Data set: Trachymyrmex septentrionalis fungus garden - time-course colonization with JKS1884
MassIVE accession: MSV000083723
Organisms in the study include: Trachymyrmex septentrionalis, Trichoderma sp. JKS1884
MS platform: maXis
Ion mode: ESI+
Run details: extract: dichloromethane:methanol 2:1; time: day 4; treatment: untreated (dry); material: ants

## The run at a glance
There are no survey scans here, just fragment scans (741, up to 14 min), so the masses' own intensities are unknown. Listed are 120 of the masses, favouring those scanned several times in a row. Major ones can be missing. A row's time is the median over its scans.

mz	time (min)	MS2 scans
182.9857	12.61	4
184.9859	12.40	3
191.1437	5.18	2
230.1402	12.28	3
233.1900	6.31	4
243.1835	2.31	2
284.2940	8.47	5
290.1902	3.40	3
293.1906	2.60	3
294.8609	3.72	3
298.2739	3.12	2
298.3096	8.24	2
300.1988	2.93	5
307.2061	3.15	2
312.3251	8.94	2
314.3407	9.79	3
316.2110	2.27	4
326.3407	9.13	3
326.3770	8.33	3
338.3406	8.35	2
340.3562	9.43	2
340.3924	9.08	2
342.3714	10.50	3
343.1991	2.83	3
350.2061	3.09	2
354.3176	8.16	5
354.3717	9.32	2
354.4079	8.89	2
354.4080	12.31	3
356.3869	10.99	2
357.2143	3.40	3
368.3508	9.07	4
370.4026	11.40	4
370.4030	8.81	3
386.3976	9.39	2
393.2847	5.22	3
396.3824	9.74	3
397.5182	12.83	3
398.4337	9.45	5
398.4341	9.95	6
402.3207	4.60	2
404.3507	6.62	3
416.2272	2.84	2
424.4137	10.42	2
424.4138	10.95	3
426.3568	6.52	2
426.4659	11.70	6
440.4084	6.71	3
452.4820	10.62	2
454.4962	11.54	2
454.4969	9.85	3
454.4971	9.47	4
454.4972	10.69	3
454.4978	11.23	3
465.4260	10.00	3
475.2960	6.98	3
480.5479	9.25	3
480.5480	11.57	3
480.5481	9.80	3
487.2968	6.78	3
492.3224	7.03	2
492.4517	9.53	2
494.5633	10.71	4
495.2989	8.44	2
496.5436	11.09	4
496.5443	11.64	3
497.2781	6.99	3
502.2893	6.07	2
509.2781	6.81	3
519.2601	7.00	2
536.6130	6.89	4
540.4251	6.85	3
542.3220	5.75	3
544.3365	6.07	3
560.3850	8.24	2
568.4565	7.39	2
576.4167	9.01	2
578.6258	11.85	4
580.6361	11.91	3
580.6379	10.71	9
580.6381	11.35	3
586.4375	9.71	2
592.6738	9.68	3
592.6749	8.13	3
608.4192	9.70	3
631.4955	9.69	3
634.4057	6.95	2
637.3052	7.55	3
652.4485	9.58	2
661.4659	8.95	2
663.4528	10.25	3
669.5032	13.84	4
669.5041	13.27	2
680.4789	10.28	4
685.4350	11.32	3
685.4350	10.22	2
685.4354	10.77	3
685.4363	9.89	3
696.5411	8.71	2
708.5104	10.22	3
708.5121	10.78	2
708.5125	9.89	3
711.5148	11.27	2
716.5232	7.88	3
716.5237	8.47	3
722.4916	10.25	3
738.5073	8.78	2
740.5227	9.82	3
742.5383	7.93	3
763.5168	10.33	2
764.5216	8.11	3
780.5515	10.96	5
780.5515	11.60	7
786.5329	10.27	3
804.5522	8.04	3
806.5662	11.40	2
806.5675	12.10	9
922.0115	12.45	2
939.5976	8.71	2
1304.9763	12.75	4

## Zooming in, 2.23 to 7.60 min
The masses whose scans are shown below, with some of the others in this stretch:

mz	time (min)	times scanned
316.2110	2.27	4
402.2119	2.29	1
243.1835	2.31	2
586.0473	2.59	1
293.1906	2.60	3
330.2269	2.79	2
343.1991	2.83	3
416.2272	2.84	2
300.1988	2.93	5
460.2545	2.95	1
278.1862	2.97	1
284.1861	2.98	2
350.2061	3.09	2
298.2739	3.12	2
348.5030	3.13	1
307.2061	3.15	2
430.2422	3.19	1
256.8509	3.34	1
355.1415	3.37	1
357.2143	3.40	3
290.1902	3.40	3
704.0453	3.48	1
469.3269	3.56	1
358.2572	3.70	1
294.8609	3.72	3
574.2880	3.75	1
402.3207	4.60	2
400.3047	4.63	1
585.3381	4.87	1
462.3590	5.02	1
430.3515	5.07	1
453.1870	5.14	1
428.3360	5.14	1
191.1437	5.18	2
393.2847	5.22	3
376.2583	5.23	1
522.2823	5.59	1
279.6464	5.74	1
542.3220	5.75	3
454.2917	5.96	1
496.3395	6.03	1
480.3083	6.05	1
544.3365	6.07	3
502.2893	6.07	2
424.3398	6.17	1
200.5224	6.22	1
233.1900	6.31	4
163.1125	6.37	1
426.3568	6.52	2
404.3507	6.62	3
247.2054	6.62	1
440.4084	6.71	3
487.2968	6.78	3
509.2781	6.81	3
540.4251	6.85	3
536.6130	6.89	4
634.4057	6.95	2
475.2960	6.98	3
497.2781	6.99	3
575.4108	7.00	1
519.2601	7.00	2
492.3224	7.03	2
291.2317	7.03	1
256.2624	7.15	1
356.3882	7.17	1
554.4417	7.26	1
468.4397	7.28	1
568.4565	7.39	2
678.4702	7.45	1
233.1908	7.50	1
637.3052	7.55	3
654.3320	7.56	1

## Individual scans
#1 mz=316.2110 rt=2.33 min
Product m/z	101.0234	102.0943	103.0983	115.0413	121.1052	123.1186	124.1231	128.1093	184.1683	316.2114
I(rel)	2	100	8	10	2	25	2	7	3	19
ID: Best ion formula, uncertain: C16H30NO5+. A better scan would help confirm this. Some main peaks are unassigned, so the spectrum may be mixed.

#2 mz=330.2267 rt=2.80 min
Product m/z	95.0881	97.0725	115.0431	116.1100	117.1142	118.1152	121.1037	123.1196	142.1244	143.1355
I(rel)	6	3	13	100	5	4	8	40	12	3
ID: Ion formula C17H32NO5+; adduct and structure open. A better scan would help confirm this. Some main peaks are unassigned, so the spectrum may be mixed.

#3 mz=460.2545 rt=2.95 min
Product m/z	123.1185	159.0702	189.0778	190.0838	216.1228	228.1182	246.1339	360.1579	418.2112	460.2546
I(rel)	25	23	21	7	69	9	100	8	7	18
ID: C22H38NO9+; most likely C22H37NO9 as [M+H]+. No structure assigned. A better scan would help confirm this. (p = 0.77).
Peak assignments:
  123.1185 = C9H15+
  189.0778 = C8H13O5+
  216.1228 = C10H18NO4+
  246.1339 = C11H20NO5+
  418.2112 = C19H32NO9+ (loss of C3H6)
  460.2546 = precursor
Possible structures for C22H37NO9 [M+H]+ (probability):
  COC(=O)CCC(=O)OC1CC(C)(C)N(CCOC(=O)CCC(=O)OCCO)C(C)(C)C1 (in silico) (15%)
  something else (85%)

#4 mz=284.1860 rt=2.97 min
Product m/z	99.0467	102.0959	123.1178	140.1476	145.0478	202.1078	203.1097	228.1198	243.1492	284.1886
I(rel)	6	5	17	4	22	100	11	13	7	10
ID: Best ion formula, uncertain: C15H26NO4+. A better scan would help confirm this. (p = 0.80).
Peak assignments:
  123.1178 = C9H15+ (loss of C6H11NO4)
  202.1078 = C9H16NO4+ (loss of C6H10)
  284.1886 = precursor

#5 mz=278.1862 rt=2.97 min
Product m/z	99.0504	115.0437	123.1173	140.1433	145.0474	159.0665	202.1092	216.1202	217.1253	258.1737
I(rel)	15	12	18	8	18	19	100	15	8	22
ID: By mass alone: 140.1433 C9H18N+, 123.1173 C9H15+. No formula scored well. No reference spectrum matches.

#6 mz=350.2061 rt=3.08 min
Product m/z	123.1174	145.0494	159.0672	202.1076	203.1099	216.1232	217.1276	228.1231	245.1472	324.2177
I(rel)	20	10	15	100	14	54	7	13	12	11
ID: Best ion formula, uncertain: C18H28N3O4+. A better scan would help confirm this. (p = 0.71).
Peak assignments:
  123.1174 = C9H15+
  145.0494 = C6H9O4+
  202.1076 = C9H16NO4+ (loss of C9H12N2)
  216.1232 = C10H18NO4+ (loss of C8H10N2)
  228.1231 = C11H18NO4+ (loss of C7H10N2)
Possible structures for C18H27N3O4 [M+H]+ (probability):
  Ala-Phe-Leu, CC(C)CC(NC(=O)C(Cc1ccccc1)NC(=O)C(C)N)C(=O)O (9%)
  Ala-Phe-Ile, CCC(C)C(NC(=O)C(Cc1ccccc1)NC(=O)C(C)N)C(=O)O (5%)
  something else (86%)

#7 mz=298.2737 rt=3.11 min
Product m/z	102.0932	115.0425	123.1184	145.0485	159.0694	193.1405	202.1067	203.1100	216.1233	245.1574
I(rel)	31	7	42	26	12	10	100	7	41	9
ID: Ion formula C18H36NO2+; adduct and structure open. Some main peaks are unassigned, so the spectrum may be mixed.

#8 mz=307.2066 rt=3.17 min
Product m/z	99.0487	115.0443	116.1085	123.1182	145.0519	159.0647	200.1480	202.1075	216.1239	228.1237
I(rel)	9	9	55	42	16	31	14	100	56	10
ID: By mass alone: 123.1182 C9H15+, 116.1085 C6H14NO+. No formula scored well. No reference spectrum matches.

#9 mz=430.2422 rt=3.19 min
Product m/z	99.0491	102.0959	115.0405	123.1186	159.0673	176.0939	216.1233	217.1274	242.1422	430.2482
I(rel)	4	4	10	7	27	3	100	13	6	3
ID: Tentatively COC(=O)CCC(=O)OCCN1C(C)(C)CC(OC(=O)CCC(=O)OC)CC1(C)C (C21H35NO8, [M+H]+). A better scan would help confirm this. (p = 0.62).
Peak assignments:
  115.0405 = C5H7O3+
  216.1233 = C10H18NO4+
  430.2482 = precursor
Possible structures for C21H35NO8 [M+H]+ (probability):
  COC(=O)CCC(=O)OCCN1C(C)(C)CC(OC(=O)CCC(=O)OC)CC1(C)C (62%)
  something else (38%)

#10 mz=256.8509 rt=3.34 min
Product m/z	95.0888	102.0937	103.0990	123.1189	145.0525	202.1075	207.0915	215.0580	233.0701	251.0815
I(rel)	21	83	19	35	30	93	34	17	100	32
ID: No formula scored well. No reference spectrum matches.

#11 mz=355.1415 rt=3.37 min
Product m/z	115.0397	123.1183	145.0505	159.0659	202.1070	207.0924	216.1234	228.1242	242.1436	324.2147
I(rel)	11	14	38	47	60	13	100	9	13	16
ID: By mass alone: 123.1183 C9H15+, 115.0397 C5H7O3+. No formula scored well. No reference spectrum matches.

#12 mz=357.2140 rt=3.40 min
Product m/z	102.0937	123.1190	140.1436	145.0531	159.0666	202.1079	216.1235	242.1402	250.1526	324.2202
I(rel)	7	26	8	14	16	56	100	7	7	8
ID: Probably not a sample metabolite as such: magnesium adduct ion, MgC17H34N2O2Cl+. (p = 0.51)

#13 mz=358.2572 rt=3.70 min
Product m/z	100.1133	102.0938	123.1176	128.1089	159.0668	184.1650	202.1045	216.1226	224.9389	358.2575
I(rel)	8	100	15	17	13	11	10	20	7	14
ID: By mass alone: 123.1176 C9H15+, 100.1133 C6H14N+. No formula scored well. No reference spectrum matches.

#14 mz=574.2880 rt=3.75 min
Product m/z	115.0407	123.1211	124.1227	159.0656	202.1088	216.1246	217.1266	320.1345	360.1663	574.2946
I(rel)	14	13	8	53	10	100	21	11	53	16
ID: Best ion formula, uncertain: C27H44NO12+. A better scan would help confirm this. (p = 0.72).
Peak assignments:
  159.0656 = C7H11O4+
  202.1088 = C9H16NO4+
  216.1246 = C10H18NO4+
  320.1345 = C13H22NO8+
  360.1663 = C16H26NO8+
  574.2946 = precursor

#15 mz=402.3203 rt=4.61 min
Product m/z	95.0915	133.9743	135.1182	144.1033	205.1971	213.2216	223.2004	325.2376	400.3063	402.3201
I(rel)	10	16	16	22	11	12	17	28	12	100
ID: By mass alone: 144.1033 C7H14NO2+, 135.1182 C10H15+. No formula scored well. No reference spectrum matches.

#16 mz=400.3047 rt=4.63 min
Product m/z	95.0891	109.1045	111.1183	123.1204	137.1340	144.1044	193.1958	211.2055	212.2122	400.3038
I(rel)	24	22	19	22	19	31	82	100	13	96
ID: By mass alone: 137.1340 C10H17+, 111.1183 C8H15+. No formula scored well. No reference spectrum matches.

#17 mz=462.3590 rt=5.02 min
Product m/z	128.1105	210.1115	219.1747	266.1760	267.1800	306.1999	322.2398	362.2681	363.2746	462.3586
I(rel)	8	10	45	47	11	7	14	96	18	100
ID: Best ion formula, uncertain: C28H48NO4+. A better scan would help confirm this.

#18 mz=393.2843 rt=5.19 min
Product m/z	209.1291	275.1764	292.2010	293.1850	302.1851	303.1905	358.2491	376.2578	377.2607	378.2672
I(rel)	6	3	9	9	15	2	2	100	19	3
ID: Best ion formula, uncertain: C21H37N4O3+. This ion alone may not settle the call.

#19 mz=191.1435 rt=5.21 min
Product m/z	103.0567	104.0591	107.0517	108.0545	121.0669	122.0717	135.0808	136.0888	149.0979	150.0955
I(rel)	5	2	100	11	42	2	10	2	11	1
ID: Neutral losses: C3H6 to 149.0979, C4H8 to 135.0808. By mass alone: 149.0979 C10H13O+. No formula scored well. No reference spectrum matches.

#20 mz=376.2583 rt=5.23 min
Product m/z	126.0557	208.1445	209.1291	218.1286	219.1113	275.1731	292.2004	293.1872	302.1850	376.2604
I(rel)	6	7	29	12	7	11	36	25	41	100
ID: Best ion formula, uncertain: C21H34N3O3+. A better scan would help confirm this.

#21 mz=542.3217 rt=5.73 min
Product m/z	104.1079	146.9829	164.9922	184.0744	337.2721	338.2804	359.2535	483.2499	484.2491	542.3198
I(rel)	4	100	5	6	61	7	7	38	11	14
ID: C26H50NNaO7P+; most likely C26H50NO7P as [M+Na]+. No structure assigned. (p = 0.97). Class: Glycerophospholipids.
Peak assignments:
  146.9829 = C2H5NaO4P+
  164.9922 = C2H7NaO5P+
  337.2721 = C19H38NaO3+
  483.2499 = C23H41NaO7P+ (loss of C3H9N)
  484.2491 = C22H40NNaO7P+ (loss of C4H10)
  542.3198 = precursor

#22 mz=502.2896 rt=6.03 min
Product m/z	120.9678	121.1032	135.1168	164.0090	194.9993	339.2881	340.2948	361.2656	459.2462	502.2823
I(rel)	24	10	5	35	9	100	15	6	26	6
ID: C23H46NNaO7P+; most likely C23H46NO7P as [M+Na]+. No structure assigned. (p = 0.95). Class: Glycerophospholipids.
Peak assignments:
  135.1168 = C10H15+
  164.0090 = C2H8NNaO4P+
  339.2881 = C19H40NaO3+ (loss of C4H6NO4P)

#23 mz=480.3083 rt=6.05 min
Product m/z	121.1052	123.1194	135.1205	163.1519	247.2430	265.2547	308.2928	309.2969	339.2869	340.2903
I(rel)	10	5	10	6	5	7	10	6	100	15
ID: Elutes with scan 22, and together they fit one molecule, C23H46NO7P, as [M+Na]+ there and [M+H]+ here. That would make the ion C23H47NO7P+.

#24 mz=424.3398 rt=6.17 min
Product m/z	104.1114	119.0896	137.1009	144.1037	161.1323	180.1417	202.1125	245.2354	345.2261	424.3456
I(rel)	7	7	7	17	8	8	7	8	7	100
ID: Best ion formula, uncertain: C25H46NO4+. A better scan would help confirm this.

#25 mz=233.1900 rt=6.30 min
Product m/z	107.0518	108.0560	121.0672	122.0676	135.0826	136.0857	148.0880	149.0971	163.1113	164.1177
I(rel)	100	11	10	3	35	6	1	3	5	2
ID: Best ion formula, uncertain: C16H25O+. A better scan would help confirm this. Some main peaks are unassigned, so the spectrum may be mixed.

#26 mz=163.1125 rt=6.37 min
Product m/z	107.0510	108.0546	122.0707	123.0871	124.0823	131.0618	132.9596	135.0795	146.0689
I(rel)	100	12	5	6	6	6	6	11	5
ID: Best ion formula, uncertain: C11H15O+. May be an in-source fragment. Some main peaks are unassigned, so the spectrum may be mixed.

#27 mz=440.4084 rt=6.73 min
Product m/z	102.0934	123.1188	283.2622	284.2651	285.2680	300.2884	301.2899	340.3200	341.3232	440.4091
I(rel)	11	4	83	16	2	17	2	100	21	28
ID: Ion formula C27H54NO3+; adduct and structure open. A better scan would help confirm this.

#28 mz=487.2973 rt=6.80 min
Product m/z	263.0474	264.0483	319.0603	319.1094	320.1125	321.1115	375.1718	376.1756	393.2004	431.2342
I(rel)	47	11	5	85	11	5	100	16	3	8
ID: Tentatively CC(C)(C)c1cc2c(c(C(C)(C)C)c1)OP(=O)(O)Oc1c(cc(C(C)(C)C)cc1C(C)(C)C)C2 (C29H43O4P, [M+H]+). A better scan would help confirm this. (p = 0.53).
Peak assignments:
  263.0474 = C13H12O4P+
  319.1094 = C17H20O4P+ (loss of C12H24)
  375.1718 = C21H28O4P+ (loss of C8H16)
  431.2342 = C25H36O4P+ (loss of C4H8)
Possible structures for C29H43O4P [M+H]+ (probability):
  CC(C)(C)c1cc2c(c(C(C)(C)C)c1)OP(=O)(O)Oc1c(cc(C(C)(C)C)cc1C(C)(C)C)C2 (53%)
  something else (47%)

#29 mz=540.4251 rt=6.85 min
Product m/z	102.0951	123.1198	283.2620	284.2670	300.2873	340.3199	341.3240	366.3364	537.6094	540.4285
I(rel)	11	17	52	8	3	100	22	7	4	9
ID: Best ion formula, uncertain: C31H58NO6+. A better scan would help confirm this.

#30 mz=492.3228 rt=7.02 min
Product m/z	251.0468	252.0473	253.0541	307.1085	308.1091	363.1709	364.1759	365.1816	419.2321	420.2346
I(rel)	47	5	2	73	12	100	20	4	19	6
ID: Ion formula C28H47NO4P+; adduct and structure open. This ion alone may not settle the call.

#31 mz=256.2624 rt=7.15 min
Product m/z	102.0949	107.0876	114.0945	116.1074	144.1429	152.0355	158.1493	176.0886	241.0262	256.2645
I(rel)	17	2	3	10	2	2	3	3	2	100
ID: Best ion formula, uncertain: C16H34NO+.

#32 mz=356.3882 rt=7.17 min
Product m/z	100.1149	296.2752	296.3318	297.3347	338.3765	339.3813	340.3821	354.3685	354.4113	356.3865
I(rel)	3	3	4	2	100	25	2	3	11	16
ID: Ion formula C23H50NO+; adduct and structure open. A better scan would help confirm this.

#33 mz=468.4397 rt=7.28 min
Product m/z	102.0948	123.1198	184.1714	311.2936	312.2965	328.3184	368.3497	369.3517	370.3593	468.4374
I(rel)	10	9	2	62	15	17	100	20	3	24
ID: Best ion formula, uncertain: C29H58NO3+. A better scan would help confirm this.

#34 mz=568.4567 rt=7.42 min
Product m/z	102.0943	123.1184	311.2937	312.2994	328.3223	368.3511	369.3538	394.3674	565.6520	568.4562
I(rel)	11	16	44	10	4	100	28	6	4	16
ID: Best ion formula, uncertain: C33H62NO6+. A better scan would help confirm this.

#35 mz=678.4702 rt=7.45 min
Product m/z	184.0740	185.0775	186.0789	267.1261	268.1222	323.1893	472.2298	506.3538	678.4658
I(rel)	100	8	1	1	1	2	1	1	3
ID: Probably PC 27:1;O, C35H68NO9P, as [M+H]+. (p = 0.71).
Peak assignments:
  184.0740 = C5H15NO4P+

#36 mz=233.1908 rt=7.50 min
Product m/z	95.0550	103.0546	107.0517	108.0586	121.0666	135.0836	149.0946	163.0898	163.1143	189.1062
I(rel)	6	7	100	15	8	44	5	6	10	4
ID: Best ion formula, uncertain: C16H25O+. The call may need more than this one scan. Some main peaks are unassigned, so the spectrum may be mixed.

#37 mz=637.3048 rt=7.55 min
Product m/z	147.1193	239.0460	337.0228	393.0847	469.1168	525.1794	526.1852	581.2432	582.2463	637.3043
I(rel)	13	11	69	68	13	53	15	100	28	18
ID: Best ion formula, uncertain: C33H51O8P2+.

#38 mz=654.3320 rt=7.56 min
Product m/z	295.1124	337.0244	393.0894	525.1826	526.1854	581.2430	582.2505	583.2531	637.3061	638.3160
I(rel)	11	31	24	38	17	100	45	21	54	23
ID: Tentatively CC(C)(C)c1ccc(OP2(=O)OCC3(CO2)COP(=O)(Oc2ccc(C(C)(C)C)cc2C(C)(C)C)OC3)c(C(C)(C)C)c1 (C33H50O8P2, [M+NH4]+). A better scan would help confirm this. (p = 0.66).
Peak assignments:
  337.0244 = C11H15O8P2+
  393.0894 = C15H23O8P2+
  525.1826 = C25H35O8P2+ (loss of C8H19N)
  581.2430 = C29H43O8P2+ (loss of C4H11N)
  582.2505 = C29H44O8P2+•
  637.3061 = C33H51O8P2+ (loss of NH3)
  638.3160 = C33H52O8P2+•
Possible structures for C33H50O8P2 [M+NH4]+ (probability):
  CC(C)(C)c1ccc(OP2(=O)OCC3(CO2)COP(=O)(Oc2ccc(C(C)(C)C)cc2C(C)(C)C)OC3)c(C(C)(C)C)c1 (66%)
  something else (34%)

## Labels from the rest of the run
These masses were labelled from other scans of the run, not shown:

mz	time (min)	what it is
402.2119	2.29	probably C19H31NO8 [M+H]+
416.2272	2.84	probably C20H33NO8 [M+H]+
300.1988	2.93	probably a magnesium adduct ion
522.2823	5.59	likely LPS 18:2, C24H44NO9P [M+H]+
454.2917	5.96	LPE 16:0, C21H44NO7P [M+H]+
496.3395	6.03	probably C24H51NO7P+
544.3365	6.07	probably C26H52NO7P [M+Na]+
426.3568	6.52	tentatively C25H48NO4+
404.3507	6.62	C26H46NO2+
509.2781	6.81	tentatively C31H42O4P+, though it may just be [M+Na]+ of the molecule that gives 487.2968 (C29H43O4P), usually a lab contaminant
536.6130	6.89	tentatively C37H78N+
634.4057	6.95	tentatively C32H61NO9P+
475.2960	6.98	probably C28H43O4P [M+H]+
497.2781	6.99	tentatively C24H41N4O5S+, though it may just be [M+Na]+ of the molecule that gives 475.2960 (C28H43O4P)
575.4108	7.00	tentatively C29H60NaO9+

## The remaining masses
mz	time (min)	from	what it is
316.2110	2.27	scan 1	tentatively C16H30NO5+ (the spectrum may be mixed)
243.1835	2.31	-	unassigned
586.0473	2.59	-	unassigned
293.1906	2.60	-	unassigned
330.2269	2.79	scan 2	probably C17H32NO5+ (the spectrum may be mixed)
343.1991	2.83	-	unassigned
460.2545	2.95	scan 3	probably C22H37NO9 [M+H]+
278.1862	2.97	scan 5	unassigned
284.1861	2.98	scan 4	tentatively C15H26NO4+
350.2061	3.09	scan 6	tentatively C18H28N3O4+
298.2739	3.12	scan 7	probably C18H36NO2+ (the spectrum may be mixed)
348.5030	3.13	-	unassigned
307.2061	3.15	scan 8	unassigned
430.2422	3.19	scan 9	tentatively COC(=O)CCC(=O)OCCN1C(C)(C)CC(OC(=O)CCC(=O)OC)CC1(C)C, C21H35NO8 [M+H]+, usually a lab contaminant
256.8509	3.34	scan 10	unassigned
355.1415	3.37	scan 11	unassigned
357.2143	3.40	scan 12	probably a magnesium adduct ion
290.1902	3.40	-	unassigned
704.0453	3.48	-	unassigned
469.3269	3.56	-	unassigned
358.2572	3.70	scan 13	unassigned
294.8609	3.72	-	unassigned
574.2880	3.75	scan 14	tentatively C27H44NO12+
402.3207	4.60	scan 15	unassigned
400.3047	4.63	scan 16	unassigned
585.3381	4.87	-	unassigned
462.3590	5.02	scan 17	tentatively C28H48NO4+
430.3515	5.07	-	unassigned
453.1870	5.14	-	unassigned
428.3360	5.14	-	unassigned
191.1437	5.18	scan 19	unassigned
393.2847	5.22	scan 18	tentatively C21H37N4O3+
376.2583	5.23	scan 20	tentatively C21H34N3O3+
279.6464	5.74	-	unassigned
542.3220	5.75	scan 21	probably C26H50NO7P [M+Na]+
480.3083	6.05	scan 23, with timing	probably [M+H]+ of the molecule that gives 502.2893 (C23H46NO7P)
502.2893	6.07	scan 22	probably C23H46NO7P [M+Na]+
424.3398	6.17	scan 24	tentatively C25H46NO4+
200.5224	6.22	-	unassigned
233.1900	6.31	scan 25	tentatively C16H25O+ (the spectrum may be mixed)
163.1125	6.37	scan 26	tentatively C11H15O+ (the spectrum may be mixed)
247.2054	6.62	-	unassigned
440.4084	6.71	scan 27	probably C27H54NO3+
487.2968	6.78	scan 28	tentatively CC(C)(C)c1cc2c(c(C(C)(C)C)c1)OP(=O)(O)Oc1c(cc(C(C)(C)C)cc1C(C)(C)C)C2, C29H43O4P [M+H]+, usually a lab contaminant
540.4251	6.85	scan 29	tentatively C31H58NO6+
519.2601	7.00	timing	probably [M+2Na-H]+ of the molecule that gives 475.2960 (C28H43O4P)
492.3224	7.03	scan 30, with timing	probably [M+NH4]+ of the molecule that gives 475.2960 (C28H43O4P)
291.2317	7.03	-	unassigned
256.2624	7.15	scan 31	tentatively C16H34NO+
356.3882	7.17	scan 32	probably C23H50NO+
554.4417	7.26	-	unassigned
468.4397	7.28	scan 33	tentatively C29H58NO3+
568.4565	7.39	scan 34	tentatively C33H62NO6+
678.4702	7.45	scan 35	likely PC 27:1;O, C35H68NO9P [M+H]+
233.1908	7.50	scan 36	tentatively C16H25O+ (the spectrum may be mixed)
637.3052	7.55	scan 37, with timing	probably [M+H]+ of the molecule that gives 654.3320 (C33H50O8P2), usually a lab contaminant
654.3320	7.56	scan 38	tentatively CC(C)(C)c1ccc(OP2(=O)OCC3(CO2)COP(=O)(Oc2ccc(C(C)(C)C)cc2C(C)(C)C)OC3)c(C(C)(C)C)c1, C33H50O8P2 [M+NH4]+, usually a lab contaminant

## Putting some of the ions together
- At 6.07 min, 2 masses probably come from one molecule, C23H46NO7P: 502.2893 [M+Na]+ and 480.3083 [M+H]+.
- At 6.98 min, 3 masses probably come from one molecule, C28H43O4P: 475.2960 [M+H]+, 492.3224 [M+NH4]+ and 519.2601 [M+2Na-H]+.
- At 7.56 min, 2 masses probably come from one molecule, tentatively CC(C)(C)c1ccc(OP2(=O)OCC3(CO2)COP(=O)(Oc2ccc(C(C)(C)C)cc2C(C)(C)C)OC3)c(C(C)(C)C)c1 (C33H50O8P2), usually a lab contaminant: 654.3320 [M+NH4]+ and 637.3052 [M+H]+.